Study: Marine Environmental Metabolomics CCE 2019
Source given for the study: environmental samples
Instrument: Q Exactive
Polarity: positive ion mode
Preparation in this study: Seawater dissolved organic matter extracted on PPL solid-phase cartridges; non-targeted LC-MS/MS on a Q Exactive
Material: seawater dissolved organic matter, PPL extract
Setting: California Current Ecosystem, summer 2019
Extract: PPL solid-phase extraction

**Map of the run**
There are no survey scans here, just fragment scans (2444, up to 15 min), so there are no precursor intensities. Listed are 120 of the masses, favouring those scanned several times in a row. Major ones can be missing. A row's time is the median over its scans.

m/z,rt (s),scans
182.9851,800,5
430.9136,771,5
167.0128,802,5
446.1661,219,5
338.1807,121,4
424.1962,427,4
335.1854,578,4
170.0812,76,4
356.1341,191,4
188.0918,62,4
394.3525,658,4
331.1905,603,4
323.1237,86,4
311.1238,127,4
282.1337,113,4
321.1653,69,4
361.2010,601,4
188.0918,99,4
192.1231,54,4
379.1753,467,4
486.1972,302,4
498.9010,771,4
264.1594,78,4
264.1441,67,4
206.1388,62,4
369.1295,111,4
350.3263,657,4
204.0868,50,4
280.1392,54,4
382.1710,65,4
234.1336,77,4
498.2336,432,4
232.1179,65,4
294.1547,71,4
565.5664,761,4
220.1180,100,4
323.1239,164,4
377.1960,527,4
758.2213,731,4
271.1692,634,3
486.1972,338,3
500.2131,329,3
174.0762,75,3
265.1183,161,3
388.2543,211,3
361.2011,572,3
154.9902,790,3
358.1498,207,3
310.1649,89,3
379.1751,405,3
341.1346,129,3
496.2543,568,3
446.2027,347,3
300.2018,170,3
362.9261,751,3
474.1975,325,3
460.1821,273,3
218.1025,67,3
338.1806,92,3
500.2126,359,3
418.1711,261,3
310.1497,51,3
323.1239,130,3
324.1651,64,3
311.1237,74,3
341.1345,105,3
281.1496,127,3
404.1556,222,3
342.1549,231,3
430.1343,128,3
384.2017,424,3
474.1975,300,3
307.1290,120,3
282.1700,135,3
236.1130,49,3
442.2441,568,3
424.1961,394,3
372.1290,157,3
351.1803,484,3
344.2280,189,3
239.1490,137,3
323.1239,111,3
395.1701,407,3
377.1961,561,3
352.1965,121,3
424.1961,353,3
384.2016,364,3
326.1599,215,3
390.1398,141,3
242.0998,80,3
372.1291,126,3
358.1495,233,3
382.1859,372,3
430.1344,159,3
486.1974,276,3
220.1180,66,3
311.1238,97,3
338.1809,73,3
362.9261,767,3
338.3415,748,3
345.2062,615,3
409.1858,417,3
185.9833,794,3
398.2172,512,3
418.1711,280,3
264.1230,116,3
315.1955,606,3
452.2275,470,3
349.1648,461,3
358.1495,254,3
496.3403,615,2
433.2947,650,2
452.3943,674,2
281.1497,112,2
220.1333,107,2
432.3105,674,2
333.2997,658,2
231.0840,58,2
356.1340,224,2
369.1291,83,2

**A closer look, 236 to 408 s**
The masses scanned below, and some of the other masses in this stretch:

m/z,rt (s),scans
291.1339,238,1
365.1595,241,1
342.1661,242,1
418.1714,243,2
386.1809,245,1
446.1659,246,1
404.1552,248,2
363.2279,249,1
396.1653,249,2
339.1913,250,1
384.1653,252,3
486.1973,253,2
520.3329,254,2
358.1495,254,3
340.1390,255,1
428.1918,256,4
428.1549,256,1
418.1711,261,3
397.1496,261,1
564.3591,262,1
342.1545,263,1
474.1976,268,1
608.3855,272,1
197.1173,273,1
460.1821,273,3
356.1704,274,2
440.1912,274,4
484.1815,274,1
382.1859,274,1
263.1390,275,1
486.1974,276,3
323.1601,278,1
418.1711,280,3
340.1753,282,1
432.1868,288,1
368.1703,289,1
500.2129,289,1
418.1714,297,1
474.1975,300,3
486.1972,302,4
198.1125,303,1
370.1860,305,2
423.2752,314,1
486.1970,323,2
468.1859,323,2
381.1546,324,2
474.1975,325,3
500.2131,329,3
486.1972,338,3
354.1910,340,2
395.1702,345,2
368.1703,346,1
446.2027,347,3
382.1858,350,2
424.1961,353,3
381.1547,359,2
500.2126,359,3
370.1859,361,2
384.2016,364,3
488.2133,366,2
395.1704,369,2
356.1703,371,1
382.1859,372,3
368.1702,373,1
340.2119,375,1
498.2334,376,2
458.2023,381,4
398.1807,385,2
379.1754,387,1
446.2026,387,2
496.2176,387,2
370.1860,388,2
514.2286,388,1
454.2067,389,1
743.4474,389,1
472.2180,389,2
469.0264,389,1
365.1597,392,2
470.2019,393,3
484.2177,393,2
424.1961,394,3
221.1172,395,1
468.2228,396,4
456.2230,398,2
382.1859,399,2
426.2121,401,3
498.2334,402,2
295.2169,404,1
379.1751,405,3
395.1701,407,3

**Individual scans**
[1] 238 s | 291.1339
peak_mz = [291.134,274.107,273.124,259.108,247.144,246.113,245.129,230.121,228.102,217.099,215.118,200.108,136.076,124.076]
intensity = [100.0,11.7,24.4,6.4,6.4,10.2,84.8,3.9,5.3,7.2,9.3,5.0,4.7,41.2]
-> Composition C15H19N2O4+; not identified further. Confidence 1.00.
Assigned peaks:
  124.076 C7H10NO+ (loss of C8H9NO3)
  136.076 C8H10NO+ (loss of C7H9NO3)
  200.108 C13H14NO+ (loss of C2H5NO3)
  215.118 C13H15N2O+ (loss of C2H4O3)
  228.102 C14H14NO2+ (loss of CH5NO2)
  245.129 C14H17N2O2+ (loss of CH2O2)
  246.113 C14H16NO3+ (loss of CH3NO)
  247.144 C14H19N2O2+ (loss of CO2)
  259.108 C14H15N2O3+ (loss of CH4O)
  273.124 C15H17N2O3+ (loss of H2O)
  291.134 C15H19N2O4+ (precursor)

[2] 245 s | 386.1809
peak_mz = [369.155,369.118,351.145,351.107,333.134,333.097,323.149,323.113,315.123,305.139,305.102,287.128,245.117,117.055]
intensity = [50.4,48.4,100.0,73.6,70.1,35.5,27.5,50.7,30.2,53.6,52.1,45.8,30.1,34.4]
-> Likely formula C18H24O8 ([M+NH4]+, ion C18H28NO8+). Confidence 0.97.
Assigned peaks:
  117.055 C5H9O3+
  245.117 C15H17O3+
  287.128 C17H19O4+
  305.102 C16H17O6+
  305.139 C17H21O5+
  315.123 C18H19O5+
  323.113 C16H19O7+
  323.149 C17H23O6+ (loss of CH5NO2)
  333.134 C18H21O6+ (loss of 2 H2O + NH3)
  351.145 C18H23O7+ (loss of H2O + NH3)
  369.155 C18H25O8+ (loss of NH3)

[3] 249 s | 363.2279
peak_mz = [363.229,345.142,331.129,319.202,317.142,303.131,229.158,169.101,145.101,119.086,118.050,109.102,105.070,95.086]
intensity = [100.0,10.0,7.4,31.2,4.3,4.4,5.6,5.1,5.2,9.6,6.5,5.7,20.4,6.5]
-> Composition C20H31N2O4+; not identified further. Confidence 0.92.
Assigned peaks:
  95.086 C7H11+
  105.070 C8H9+
  109.102 C8H13+
  118.050 C4H8NO3+
  119.086 C9H11+
  145.101 C11H13+
  169.101 C13H13+ (loss of C7H18N2O4)
  319.202 C18H27N2O3+ (loss of C2H4O)
  363.229 C20H31N2O4+ (precursor)

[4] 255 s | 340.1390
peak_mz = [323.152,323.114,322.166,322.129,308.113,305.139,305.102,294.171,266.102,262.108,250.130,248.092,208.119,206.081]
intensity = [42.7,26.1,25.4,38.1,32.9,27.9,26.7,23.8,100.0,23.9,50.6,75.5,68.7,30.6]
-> Likely formula C16H21NO7 ([M+H]+, ion C16H22NO7+). Confidence 0.71.
Assigned peaks:
  206.081 C11H12NO3+ (loss of C5H10O4)
  208.119 C8H18NO5+ (loss of C8H4O2)
  248.092 C13H14NO4+ (loss of C3H8O3)
  262.108 C14H16NO4+ (loss of C2H6O3)
  266.102 C13H16NO5+ (loss of C3H6O2)
  305.102 C16H17O6+ (loss of H2O + NH3)
  308.113 C15H18NO6+ (loss of CH4O)
  322.129 C16H20NO6+ (loss of H2O)
  323.114 C16H19O7+ (loss of NH3)

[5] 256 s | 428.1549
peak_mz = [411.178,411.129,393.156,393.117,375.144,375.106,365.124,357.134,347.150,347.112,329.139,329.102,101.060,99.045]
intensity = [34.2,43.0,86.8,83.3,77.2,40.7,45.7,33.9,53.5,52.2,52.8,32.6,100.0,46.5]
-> Likely formula C19H22O10 ([M+NH4]+, ion C19H26NO10+). Confidence 0.96.
Assigned peaks:
  99.045 C5H7O2+
  101.060 C5H9O2+
  365.124 C18H21O8+ (loss of CH5NO2)

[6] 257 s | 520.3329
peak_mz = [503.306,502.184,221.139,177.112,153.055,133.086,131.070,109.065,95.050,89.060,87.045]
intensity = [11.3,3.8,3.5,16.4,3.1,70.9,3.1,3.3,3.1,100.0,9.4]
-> C22H46O12, [M+NH4]+: undecaethylene glycol or an isomer (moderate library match). OCCOCCOCCOCCOCCOCCOCCOCCOCCOCCOCCO.
Assigned peaks:
  87.045 C4H7O2+
  89.060 C4H9O2+
  131.070 C6H11O3+
  133.086 C6H13O3+
  177.112 C8H17O4+
  221.139 C10H21O5+

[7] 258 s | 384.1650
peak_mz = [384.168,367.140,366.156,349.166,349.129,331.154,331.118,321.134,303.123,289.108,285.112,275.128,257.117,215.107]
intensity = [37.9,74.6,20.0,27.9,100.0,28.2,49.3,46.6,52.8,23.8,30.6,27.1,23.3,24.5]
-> Likely formula C18H22O8 ([M+NH4]+, ion C18H26NO8+). Confidence 0.98.
Assigned peaks:
  215.107 C14H15O2+ (loss of C4H11NO6)
  257.117 C16H17O3+
  275.128 C16H19O4+ (loss of C2H7NO4)
  285.112 C17H17O4+
  289.108 C16H17O5+
  303.123 C17H19O5+
  321.134 C17H21O6+ (loss of CH5NO2)
  349.129 C18H21O7+ (loss of H2O + NH3)
  366.156 C18H24NO7+ (loss of H2O)
  367.140 C18H23O8+ (loss of NH3)
  384.168 C18H26NO8+ (precursor)

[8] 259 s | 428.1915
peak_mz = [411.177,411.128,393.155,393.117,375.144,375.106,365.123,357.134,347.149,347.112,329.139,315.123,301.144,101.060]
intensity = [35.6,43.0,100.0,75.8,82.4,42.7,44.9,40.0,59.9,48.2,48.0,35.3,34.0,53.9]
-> Likely formula C20H26O9 ([M+NH4]+, ion C20H30NO9+). Confidence 0.98.
Assigned peaks:
  101.060 C5H9O2+
  301.144 C18H21O4+
  315.123 C18H19O5+
  329.139 C19H21O5+
  347.149 C19H23O6+
  357.134 C20H21O6+
  375.144 C20H23O7+ (loss of 2 H2O + NH3)
  393.155 C20H25O8+ (loss of H2O + NH3)

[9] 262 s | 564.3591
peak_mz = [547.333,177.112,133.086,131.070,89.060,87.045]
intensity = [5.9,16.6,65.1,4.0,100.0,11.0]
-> [M+NH4]+ of dodecaethylene glycol (C24H50O13); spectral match. OCCOCCOCCOCCOCCOCCOCCOCCOCCOCCOCCOCCO.
Assigned peaks:
  87.045 C4H7O2+
  89.060 C4H9O2+ from *CCOCCO
  131.070 C6H11O3+
  133.086 C6H13O3+ from *CCOCCOCCO
  177.112 C8H17O4+ from *CCOCCOCCOCCO
  547.333 C24H51O13+ (loss of NH3)

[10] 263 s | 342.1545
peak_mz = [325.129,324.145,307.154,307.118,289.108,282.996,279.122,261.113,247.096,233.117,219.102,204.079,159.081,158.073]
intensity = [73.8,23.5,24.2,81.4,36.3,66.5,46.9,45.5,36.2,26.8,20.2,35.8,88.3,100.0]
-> Composition C16H24NO7+; not identified further. Confidence 1.00.
Assigned peaks:
  158.073 C11H10O+•
  159.081 C11H11O+ (loss of C5H13NO6)
  204.079 C12H12O3+•
  219.102 C13H15O3+ (loss of C3H9NO4)
  233.117 C14H17O3+ (loss of C2H7NO4)
  247.096 C14H15O4+
  261.113 C15H17O4+
  289.108 C16H17O5+ (loss of 2 H2O + NH3)
  307.118 C16H19O6+ (loss of H2O + NH3)
  324.145 C16H22NO6+ (loss of H2O)
  325.129 C16H21O7+ (loss of NH3)

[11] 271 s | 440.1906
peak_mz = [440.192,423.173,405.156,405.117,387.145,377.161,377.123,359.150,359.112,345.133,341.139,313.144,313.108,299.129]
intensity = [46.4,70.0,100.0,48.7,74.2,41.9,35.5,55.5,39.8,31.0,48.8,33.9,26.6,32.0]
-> Likely formula C21H26O9 ([M+NH4]+, ion C21H30NO9+). Confidence 0.93.
Assigned peaks:
  299.129 C18H19O4+
  313.108 C18H17O5+
  313.144 C19H21O4+
  341.139 C20H21O5+
  359.150 C20H23O6+
  377.161 C20H25O7+ (loss of CH5NO2)
  387.145 C21H23O7+ (loss of 2 H2O + NH3)
  405.156 C21H25O8+ (loss of H2O + NH3)
  440.192 C21H30NO9+ (precursor)

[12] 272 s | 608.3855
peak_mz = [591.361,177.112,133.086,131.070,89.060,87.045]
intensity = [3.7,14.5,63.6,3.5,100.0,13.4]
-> Formula C26H54O14, ion [M+NH4]+. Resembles HO-PEG13-OH (OCCOCCOCCOCCOCCOCCOCCOCCOCCOCCOCCOCCOCCO) but not peak for peak; possibly an isomer.
Assigned peaks:
  87.045 C4H7O2+
  89.060 C4H9O2+
  133.086 C6H13O3+
  177.112 C8H17O4+

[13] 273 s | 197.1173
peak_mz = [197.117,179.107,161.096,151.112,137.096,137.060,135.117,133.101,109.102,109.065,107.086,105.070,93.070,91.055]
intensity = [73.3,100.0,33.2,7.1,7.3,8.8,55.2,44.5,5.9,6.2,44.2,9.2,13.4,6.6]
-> [M+H]+ of Loliolide (C11H16O3); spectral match. CC1(C)CC(O)CC2(C)OC(=O)C=C12.
Assigned peaks:
  91.055 C7H7+ (loss of C4H10O3)
  93.070 C7H9+ (loss of C4H8O3)
  105.070 C8H9+ (loss of C3H8O3)
  107.086 C8H11+ (loss of C3H6O3)
  109.065 C7H9O+ (loss of C4H8O2)
  109.102 C8H13+ (loss of C3H4O3)
  133.101 C10H13+ (loss of CH2O2 + H2O)
  135.117 C10H15+ (loss of CH2O3)
  137.060 C8H9O2+ (loss of C3H8O)
  137.096 C9H13O+ (loss of C2H4O2)
  151.112 C10H15O+ (loss of CH2O2)
  161.096 C11H13O+ (loss of 2 H2O)
  179.107 C11H15O2+ (loss of H2O)
  197.117 C11H17O3+ (precursor)

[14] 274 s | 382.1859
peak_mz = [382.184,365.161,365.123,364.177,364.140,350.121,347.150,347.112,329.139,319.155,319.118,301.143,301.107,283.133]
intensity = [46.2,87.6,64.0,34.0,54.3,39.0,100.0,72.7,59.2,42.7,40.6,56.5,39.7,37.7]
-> Composition C19H28NO7+; not identified further. Confidence 1.00.
Assigned peaks:
  283.133 C18H19O3+
  301.107 C17H17O5+
  319.118 C17H19O6+
  319.155 C18H23O5+ (loss of CH5NO2)
  329.139 C19H21O5+ (loss of 2 H2O + NH3)
  347.150 C19H23O6+ (loss of H2O + NH3)
  364.177 C19H26NO6+ (loss of H2O)
  365.161 C19H25O7+ (loss of NH3)
  382.184 C19H28NO7+ (precursor)

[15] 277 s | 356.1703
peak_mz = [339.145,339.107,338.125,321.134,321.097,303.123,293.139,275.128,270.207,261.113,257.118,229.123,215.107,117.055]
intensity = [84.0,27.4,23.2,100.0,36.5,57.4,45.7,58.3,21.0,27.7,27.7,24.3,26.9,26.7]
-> Likely formula C17H22O7 ([M+NH4]+, ion C17H26NO7+). Confidence 0.96.
Assigned peaks:
  117.055 C5H9O3+
  215.107 C14H15O2+
  229.123 C15H17O2+
  257.118 C16H17O3+
  261.113 C15H17O4+
  275.128 C16H19O4+
  293.139 C16H21O5+ (loss of CH5NO2)
  303.123 C17H19O5+ (loss of 2 H2O + NH3)
  321.134 C17H21O6+ (loss of H2O + NH3)
  339.145 C17H23O7+ (loss of NH3)

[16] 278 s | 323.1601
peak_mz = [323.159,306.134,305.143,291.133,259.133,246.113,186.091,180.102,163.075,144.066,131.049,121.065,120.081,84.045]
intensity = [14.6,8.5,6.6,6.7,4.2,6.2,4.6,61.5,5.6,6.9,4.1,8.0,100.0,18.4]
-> Composition C16H23N2O5+; not identified further. Confidence 1.00.
Assigned peaks:
  84.045 C4H6NO+
  120.081 C8H10N+
  121.065 C8H9O+
  131.049 C9H7O+ (loss of C7H16N2O4)
  144.066 C6H10NO3+ (loss of C10H13NO2)
  163.075 C10H11O2+ (loss of C6H12N2O3)
  180.102 C10H14NO2+ (loss of C6H9NO3)
  186.091 C12H12NO+ (loss of C4H11NO4)
  246.113 C14H16NO3+ (loss of C2H7NO2)
  306.134 C16H20NO5+ (loss of NH3)
  323.159 C16H23N2O5+ (precursor)

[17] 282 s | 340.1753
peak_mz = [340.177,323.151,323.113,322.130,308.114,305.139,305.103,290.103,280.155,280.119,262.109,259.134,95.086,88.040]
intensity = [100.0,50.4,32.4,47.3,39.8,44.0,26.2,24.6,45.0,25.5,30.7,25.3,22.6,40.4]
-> Composition C17H26NO6+; not identified further. Confidence 1.00.
Assigned peaks:
  95.086 C7H11+
  259.134 C16H19O3+
  262.109 C14H16NO4+
  280.119 C14H18NO5+ (loss of C3H8O)
  280.155 C15H22NO4+ (loss of C2H4O2)
  305.139 C17H21O5+ (loss of H2O + NH3)
  323.151 C17H23O6+ (loss of NH3)
  340.177 C17H26NO6+ (precursor)

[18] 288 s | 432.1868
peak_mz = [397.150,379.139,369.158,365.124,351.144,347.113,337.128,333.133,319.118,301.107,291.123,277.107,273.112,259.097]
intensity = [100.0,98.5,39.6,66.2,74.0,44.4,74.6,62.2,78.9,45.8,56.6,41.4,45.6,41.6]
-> Composition C19H30NO10+; not identified further. Confidence 0.95.
Assigned peaks:
  273.112 C16H17O4+
  291.123 C16H19O5+
  301.107 C17H17O5+
  319.118 C17H19O6+
  333.133 C18H21O6+
  347.113 C18H19O7+
  351.144 C18H23O7+
  365.124 C18H21O8+
  397.150 C19H25O9+ (loss of H2O + NH3)

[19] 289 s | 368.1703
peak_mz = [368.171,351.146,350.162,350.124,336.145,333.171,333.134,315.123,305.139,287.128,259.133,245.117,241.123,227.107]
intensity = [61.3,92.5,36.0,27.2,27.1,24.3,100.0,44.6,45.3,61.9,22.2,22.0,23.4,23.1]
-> Composition C18H26NO7+; not identified further. Confidence 1.00.
Assigned peaks:
  227.107 C15H15O2+
  241.123 C16H17O2+
  259.133 C16H19O3+ (loss of C2H7NO4)
  287.128 C17H19O4+
  305.139 C17H21O5+ (loss of CH5NO2)
  315.123 C18H19O5+ (loss of 2 H2O + NH3)
  333.134 C18H21O6+ (loss of H2O + NH3)
  336.145 C17H22NO6+ (loss of CH4O)
  350.162 C18H24NO6+ (loss of H2O)
  351.146 C18H23O7+ (loss of NH3)
  368.171 C18H26NO7+ (precursor)

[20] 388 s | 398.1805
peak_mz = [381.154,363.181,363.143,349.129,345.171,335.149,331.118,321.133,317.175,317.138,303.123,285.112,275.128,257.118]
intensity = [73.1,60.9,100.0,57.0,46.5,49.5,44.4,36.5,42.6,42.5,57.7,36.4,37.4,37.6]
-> Likely formula C19H24O8 ([M+NH4]+, ion C19H28NO8+). Confidence 0.99.
Assigned peaks:
  257.118 C16H17O3+
  275.128 C16H19O4+ (loss of C3H9NO4)
  285.112 C17H17O4+
  303.123 C17H19O5+
  317.138 C18H21O5+
  321.133 C17H21O6+ (loss of C2H7NO2)
  331.118 C18H19O6+
  335.149 C18H23O6+ (loss of CH5NO2)
  349.129 C18H21O7+

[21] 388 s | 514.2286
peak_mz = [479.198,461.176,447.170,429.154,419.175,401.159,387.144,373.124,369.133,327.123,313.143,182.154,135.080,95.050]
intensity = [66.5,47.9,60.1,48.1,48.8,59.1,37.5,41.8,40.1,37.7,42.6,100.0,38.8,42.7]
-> Composition C24H36NO11+; not identified further.

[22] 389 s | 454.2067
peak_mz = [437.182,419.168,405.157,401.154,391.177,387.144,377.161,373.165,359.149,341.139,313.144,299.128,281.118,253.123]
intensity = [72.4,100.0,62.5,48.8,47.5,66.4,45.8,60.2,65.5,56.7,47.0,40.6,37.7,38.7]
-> Composition C22H32NO9+; not identified further. Confidence 1.00.
Assigned peaks:
  313.144 C19H21O4+
  341.139 C20H21O5+
  359.149 C20H23O6+
  373.165 C21H25O6+
  377.161 C20H25O7+ (loss of C2H7NO2)
  391.177 C21H27O7+ (loss of CH5NO2)
  437.182 C22H29O9+ (loss of NH3)

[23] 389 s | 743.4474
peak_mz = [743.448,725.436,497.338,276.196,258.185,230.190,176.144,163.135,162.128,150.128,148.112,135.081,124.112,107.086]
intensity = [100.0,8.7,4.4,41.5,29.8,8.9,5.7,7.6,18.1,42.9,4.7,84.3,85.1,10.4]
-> Small ions: 162.128 C11H16N+, 150.128 C10H16N+, 148.112 C10H14N+, 135.081 C9H11O+, 124.112 C8H14N+, 107.086 C8H11+. No formula scored well. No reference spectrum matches.

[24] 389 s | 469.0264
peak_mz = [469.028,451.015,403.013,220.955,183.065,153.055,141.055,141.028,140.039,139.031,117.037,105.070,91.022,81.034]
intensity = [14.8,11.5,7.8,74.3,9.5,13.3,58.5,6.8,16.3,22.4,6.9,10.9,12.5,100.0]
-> Small ions: 153.055 C8H9O3+, 141.055 C7H9O3+, 105.070 C8H9+, 81.034 C5H5O+. No formula scored well. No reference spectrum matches.

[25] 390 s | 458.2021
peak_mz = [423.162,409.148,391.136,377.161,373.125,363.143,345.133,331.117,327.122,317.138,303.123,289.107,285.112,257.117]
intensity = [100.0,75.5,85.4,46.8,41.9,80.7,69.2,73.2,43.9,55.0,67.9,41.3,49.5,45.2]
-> Likely formula C21H28O10 ([M+NH4]+, ion C21H32NO10+).

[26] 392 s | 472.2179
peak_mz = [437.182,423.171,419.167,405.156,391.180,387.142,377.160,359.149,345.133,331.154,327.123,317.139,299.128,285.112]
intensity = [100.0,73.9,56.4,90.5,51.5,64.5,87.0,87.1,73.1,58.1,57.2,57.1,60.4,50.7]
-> Likely formula C22H30O10 ([M+NH4]+, ion C22H34NO10+).

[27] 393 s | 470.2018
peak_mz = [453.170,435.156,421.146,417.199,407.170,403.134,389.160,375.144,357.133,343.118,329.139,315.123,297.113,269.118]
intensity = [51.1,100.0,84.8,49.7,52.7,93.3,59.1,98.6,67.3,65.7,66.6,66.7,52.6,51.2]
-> Composition C22H32NO10+; not identified further. Confidence 1.00.
Assigned peaks:
  329.139 C19H21O5+
  343.118 C19H19O6+
  375.144 C20H23O7+
  417.199 C19H31NO9+•

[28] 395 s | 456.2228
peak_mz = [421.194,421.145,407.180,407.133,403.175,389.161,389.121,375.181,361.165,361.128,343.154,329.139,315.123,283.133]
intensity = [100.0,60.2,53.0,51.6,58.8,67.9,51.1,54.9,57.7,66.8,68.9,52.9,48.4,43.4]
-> Likely formula C22H30O9 ([M+NH4]+, ion C22H34NO9+).

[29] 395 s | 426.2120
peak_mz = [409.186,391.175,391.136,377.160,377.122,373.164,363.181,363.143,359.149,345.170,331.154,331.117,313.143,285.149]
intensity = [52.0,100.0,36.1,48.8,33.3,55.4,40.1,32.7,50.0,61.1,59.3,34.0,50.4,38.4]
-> Likely formula C21H28O8 ([M+NH4]+, ion C21H32NO8+).

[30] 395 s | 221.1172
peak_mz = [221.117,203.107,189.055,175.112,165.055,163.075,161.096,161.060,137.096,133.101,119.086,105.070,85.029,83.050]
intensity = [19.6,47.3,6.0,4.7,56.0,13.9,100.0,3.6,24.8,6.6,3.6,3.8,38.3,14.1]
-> Likely formula C13H16O3 ([M+H]+, ion C13H17O3+). Confidence 0.87.
Assigned peaks:
  83.050 C5H7O+ (loss of C8H10O2)
  85.029 C4H5O2+ (loss of C9H12O)
  133.101 C10H13+ (loss of C3H4O3)
  137.096 C9H13O+ (loss of C4H4O2)
  161.096 C11H13O+ (loss of C2H4O2)
  163.075 C10H11O2+ (loss of C3H6O)
  165.055 C9H9O3+ (loss of C4H8)
  175.112 C12H15O+ (loss of CH2O2)
  203.107 C13H15O2+ (loss of H2O)
  221.117 C13H17O3+ (precursor)

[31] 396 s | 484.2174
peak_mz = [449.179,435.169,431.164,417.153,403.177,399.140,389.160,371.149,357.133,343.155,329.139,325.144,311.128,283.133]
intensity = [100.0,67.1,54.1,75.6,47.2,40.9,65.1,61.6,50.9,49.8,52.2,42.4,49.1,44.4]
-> Likely formula C23H30O10 ([M+NH4]+, ion C23H34NO10+).

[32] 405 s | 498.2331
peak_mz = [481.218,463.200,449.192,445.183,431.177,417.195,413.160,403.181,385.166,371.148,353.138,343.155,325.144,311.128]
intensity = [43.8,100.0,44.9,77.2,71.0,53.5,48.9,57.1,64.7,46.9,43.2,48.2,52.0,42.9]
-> Composition C24H36NO10+; not identified further. A better scan would help confirm this.

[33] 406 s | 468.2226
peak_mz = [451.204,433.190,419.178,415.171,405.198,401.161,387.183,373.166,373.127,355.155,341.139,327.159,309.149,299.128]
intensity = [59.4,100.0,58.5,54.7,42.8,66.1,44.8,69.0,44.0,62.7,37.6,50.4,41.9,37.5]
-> Likely formula C23H30O9 ([M+NH4]+, ion C23H34NO9+).

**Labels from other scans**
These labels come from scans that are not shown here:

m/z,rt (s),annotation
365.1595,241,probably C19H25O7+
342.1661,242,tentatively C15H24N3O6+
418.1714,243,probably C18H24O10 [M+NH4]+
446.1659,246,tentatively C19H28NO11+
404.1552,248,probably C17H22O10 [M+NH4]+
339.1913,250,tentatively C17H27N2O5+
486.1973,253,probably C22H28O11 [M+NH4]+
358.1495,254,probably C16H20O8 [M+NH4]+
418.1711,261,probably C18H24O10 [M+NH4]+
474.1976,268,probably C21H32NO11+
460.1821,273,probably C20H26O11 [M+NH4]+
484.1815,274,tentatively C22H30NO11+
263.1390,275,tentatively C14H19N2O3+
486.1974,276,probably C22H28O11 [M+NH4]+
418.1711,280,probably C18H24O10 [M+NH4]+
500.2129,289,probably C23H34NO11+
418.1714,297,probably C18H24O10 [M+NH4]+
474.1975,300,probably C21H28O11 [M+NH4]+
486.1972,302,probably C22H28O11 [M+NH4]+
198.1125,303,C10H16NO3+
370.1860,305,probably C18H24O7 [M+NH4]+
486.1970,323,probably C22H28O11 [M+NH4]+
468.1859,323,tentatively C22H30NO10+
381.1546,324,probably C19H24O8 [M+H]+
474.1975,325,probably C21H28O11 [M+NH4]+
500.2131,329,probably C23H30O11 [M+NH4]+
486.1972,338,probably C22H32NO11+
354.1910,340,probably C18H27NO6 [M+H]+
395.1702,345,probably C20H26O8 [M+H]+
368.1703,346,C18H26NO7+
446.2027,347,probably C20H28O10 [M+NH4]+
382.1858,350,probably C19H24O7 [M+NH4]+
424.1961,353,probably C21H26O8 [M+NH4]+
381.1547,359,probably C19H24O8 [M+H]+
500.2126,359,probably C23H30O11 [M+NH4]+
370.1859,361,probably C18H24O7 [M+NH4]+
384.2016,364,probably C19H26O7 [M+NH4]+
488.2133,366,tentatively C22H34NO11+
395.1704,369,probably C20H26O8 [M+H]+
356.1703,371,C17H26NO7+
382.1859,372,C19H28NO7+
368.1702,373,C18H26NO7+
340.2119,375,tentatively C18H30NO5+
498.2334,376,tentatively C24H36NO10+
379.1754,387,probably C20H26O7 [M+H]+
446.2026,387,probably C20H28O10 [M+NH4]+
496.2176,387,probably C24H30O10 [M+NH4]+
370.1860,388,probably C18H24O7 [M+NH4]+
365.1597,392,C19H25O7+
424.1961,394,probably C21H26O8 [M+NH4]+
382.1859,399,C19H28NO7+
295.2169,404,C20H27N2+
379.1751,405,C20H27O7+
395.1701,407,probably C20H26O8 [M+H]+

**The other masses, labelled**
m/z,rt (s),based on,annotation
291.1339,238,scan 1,C15H19N2O4+
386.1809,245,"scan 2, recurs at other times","probably C18H24O8 [M+NH4]+ (perhaps background, or a peak's tail)"
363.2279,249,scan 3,C20H31N2O4+
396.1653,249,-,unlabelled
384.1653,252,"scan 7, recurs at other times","probably C18H22O8 [M+NH4]+ (perhaps background, or a peak's tail)"
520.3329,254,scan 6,"tentatively undecaethylene glycol or an isomer, C22H46O12 [M+NH4]+, usually a lab contaminant"
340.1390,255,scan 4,probably C16H21NO7 [M+H]+
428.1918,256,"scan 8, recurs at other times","probably C20H26O9 [M+NH4]+ (perhaps background, or a peak's tail)"
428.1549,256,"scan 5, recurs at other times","probably C19H22O10 [M+NH4]+ (perhaps background, or a peak's tail)"
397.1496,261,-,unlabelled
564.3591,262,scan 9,"putatively dodecaethylene glycol, C24H50O13 [M+NH4]+, usually a lab contaminant"
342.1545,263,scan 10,C16H24NO7+
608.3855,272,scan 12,"tentatively HO-PEG13-OH or an isomer, C26H54O14 [M+NH4]+, usually a lab contaminant"
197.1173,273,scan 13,"putatively Loliolide, C11H16O3 [M+H]+"
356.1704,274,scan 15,probably C17H22O7 [M+NH4]+
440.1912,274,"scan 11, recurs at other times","probably C21H26O9 [M+NH4]+ (perhaps background, or a peak's tail)"
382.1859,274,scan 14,C19H28NO7+
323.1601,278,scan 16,C16H23N2O5+
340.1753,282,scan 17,C17H26NO6+
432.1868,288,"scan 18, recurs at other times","C19H30NO10+ (perhaps background, or a peak's tail)"
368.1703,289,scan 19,C18H26NO7+
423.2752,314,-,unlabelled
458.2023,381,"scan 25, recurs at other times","probably C21H28O10 [M+NH4]+ (perhaps background, or a peak's tail)"
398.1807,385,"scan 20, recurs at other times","probably C19H24O8 [M+NH4]+ (perhaps background, or a peak's tail)"
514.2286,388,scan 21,probably C24H36NO11+
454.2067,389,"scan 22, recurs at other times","C22H32NO9+ (perhaps background, or a peak's tail)"
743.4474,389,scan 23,unlabelled
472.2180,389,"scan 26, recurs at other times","probably C22H30O10 [M+NH4]+ (perhaps background, or a peak's tail)"
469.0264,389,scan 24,unlabelled
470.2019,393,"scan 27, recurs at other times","C22H32NO10+ (perhaps background, or a peak's tail)"
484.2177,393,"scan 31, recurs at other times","probably C23H30O10 [M+NH4]+ (perhaps background, or a peak's tail)"
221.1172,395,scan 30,probably C13H16O3 [M+H]+
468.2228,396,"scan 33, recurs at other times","probably C23H30O9 [M+NH4]+ (perhaps background, or a peak's tail)"
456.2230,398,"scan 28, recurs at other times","probably C22H30O9 [M+NH4]+ (perhaps background, or a peak's tail)"
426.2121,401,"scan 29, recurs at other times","probably C21H28O8 [M+NH4]+ (perhaps background, or a peak's tail)"
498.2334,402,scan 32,probably C24H36NO10+